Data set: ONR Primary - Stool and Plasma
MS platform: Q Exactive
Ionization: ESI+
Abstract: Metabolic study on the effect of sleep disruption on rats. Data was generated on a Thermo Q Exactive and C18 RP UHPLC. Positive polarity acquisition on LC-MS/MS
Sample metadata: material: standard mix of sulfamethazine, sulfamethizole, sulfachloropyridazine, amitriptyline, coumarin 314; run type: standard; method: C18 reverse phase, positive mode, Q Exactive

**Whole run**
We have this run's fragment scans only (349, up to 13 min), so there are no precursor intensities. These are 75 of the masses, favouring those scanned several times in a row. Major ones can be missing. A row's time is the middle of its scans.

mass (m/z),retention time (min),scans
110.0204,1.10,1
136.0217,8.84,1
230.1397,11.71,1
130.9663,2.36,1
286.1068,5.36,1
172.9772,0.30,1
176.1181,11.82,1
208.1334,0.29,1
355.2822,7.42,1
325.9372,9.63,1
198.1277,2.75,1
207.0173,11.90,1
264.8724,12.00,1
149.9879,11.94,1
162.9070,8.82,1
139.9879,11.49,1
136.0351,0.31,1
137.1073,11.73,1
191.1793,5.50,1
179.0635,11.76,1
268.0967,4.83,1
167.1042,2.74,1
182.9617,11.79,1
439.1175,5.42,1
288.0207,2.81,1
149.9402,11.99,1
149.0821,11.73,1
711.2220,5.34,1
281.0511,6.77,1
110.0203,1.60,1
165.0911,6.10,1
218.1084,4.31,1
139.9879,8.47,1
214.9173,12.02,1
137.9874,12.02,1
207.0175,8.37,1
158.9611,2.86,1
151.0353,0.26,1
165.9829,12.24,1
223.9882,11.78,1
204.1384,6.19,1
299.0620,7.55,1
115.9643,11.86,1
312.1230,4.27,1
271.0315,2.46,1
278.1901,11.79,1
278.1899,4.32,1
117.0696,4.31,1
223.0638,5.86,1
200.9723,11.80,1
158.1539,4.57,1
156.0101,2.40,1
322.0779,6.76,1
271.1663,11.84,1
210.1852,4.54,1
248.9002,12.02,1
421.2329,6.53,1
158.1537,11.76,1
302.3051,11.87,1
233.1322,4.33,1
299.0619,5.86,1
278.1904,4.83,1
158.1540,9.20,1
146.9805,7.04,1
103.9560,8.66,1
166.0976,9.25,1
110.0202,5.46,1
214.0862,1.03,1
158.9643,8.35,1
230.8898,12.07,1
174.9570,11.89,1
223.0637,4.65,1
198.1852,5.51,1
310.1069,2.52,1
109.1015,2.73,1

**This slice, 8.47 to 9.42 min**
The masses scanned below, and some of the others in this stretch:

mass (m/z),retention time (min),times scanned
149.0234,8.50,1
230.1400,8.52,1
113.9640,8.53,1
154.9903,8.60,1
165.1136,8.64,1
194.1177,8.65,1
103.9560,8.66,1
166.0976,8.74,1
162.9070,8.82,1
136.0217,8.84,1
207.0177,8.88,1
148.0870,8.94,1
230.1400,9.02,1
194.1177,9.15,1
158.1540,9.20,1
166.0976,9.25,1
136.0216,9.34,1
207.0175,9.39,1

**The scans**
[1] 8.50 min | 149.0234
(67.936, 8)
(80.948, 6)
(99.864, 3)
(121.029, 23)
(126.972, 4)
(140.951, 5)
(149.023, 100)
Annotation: Ion formula probably C8H5O3+.

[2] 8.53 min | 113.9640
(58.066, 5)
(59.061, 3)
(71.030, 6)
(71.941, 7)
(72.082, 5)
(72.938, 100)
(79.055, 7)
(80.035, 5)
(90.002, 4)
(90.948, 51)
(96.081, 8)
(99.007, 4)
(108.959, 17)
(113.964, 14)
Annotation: Probably not a sample metabolite as such: iron adduct ion, FeC2H4NO+.

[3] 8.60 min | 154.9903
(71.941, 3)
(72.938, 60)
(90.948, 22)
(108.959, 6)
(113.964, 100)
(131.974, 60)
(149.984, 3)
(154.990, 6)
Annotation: Reads as inorganic or metal-containing ion.

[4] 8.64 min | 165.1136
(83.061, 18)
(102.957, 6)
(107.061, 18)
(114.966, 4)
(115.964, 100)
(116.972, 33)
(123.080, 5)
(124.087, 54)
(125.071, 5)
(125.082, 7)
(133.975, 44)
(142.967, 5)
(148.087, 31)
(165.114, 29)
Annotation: Ion formula probably C8H13N4+. Some main peaks are unassigned, so the spectrum may be mixed.

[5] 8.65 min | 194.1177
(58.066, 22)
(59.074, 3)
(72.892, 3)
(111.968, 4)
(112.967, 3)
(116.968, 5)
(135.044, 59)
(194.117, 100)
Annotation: [M]+ of C11H16NO2; best candidate, uncertain: (4-carboxyphenyl)methyl-trimethylazanium, C[N+](C)(C)Cc1ccc(C(=O)O)cc1.
Chance of each structure for C11H16NO2 [M]+: (4-carboxyphenyl)methyl-trimethylazanium, C[N+](C)(C)Cc1ccc(C(=O)O)cc1: 57%; (3-carboxyphenyl)methyl-trimethylazanium, C[N+](C)(C)Cc1cccc(C(=O)O)c1: 6%; something else: 37%
Peak formulas, by exact mass: 58.066 = C3H8N+ loss of C8H8O2; 135.044 = C8H7O2+ loss of C3H9N; 194.117 = C11H16NO2+ precursor

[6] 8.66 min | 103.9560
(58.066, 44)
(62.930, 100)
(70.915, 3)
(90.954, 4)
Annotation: Reads as inorganic or metal-containing ion. A better scan would help confirm this.

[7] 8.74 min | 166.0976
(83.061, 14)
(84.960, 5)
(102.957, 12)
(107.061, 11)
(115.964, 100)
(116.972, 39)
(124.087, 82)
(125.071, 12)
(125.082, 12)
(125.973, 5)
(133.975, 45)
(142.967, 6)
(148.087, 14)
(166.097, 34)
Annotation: Ion formula C8H12N3O+; adduct and structure open. A better scan would help confirm this. Some main peaks are unassigned, so the spectrum may be mixed.

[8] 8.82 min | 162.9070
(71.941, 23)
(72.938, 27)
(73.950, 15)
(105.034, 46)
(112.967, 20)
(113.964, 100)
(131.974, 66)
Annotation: Reads as inorganic or metal-containing ion.

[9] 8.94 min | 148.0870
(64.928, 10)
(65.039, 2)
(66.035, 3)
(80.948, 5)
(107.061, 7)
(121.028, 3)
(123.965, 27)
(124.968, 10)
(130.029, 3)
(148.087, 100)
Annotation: Ion formula probably C8H10N3+.

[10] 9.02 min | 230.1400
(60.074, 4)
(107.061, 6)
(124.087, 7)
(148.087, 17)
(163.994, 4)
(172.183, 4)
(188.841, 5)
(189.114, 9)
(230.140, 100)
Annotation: Ion formula probably C12H16N5+.
Peak formulas, by exact mass: 107.061 = C6H7N2+ loss of C6H9N3; 124.087 = C6H10N3+ loss of C6H6N2; 148.087 = C8H10N3+ loss of C4H6N2; 189.114 = C10H13N4+ loss of C2H3N; 230.140 = C12H16N5+ precursor

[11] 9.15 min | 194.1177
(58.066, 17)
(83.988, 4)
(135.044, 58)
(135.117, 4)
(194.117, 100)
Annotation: Ion C11H16NO2+, likely [M+H]+ of C11H15NO2; structure open.
Chance of each structure for C11H15NO2 [M+H]+: 1,3-Benzodioxolylbutanamine, CCC(N)Cc1ccc2c(c1)OCO2: 10%; CNC(C)Cc1cccc(C(=O)O)c1 (in silico): 6%; 3-[[ethyl(methyl)amino]methyl]benzoic acid, CCN(C)Cc1cccc(C(=O)O)c1: 5%; something else: 79%
Peak formulas, by exact mass: 58.066 = C3H8N+ loss of C8H8O2; 135.044 = C8H7O2+ loss of C3H9N; 135.117 = C10H15+ loss of CHNO2; 194.117 = C11H16NO2+ precursor

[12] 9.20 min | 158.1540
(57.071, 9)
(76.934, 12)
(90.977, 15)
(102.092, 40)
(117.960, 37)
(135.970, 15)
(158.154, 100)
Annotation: Ion C9H20NO+, likely [M+H]+ of C9H19NO; structure open.

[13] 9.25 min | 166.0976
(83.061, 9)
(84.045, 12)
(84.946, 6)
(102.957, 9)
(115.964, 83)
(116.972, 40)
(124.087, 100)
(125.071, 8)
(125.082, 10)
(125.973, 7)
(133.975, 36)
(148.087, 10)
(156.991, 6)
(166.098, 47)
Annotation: Ion formula C8H12N3O+; adduct and structure open. A better scan would help confirm this.

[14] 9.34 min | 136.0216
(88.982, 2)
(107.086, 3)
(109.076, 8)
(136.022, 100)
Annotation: Ion formula probably C7H6NS+.

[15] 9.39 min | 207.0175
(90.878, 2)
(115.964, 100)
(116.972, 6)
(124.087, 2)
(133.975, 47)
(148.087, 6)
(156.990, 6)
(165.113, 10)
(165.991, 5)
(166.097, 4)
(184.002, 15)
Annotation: Reads as inorganic or metal-containing ion. A better scan would help confirm this.

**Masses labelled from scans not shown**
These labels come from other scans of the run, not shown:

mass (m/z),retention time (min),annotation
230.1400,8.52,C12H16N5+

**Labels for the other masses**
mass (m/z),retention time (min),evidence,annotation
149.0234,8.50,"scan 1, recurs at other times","tentatively C8H5O3+ (perhaps background, or a peak's tail)"
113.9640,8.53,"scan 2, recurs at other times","probably an iron adduct ion (perhaps background, or a peak's tail)"
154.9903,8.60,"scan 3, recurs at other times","probably an inorganic or metal-containing ion (perhaps background, or a peak's tail)"
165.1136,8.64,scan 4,tentatively C8H13N4+ (the spectrum may be mixed)
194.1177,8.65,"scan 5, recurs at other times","tentatively (4-carboxyphenyl)methyl-trimethylazanium, C11H16NO2 [M]+, usually a lab contaminant (perhaps background, or a peak's tail)"
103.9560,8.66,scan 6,probably an inorganic or metal-containing ion
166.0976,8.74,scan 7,probably C8H12N3O+ (the spectrum may be mixed)
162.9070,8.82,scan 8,probably an inorganic or metal-containing ion
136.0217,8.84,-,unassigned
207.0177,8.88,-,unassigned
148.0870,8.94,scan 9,tentatively C8H10N3+
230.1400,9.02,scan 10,tentatively C12H16N5+
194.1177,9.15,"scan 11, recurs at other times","probably C11H15NO2 [M+H]+ (perhaps background, or a peak's tail)"
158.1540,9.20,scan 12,probably C9H19NO [M+H]+
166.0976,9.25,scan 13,probably C8H12N3O+
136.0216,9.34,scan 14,tentatively C7H6NS+
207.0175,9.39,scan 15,probably an inorganic or metal-containing ion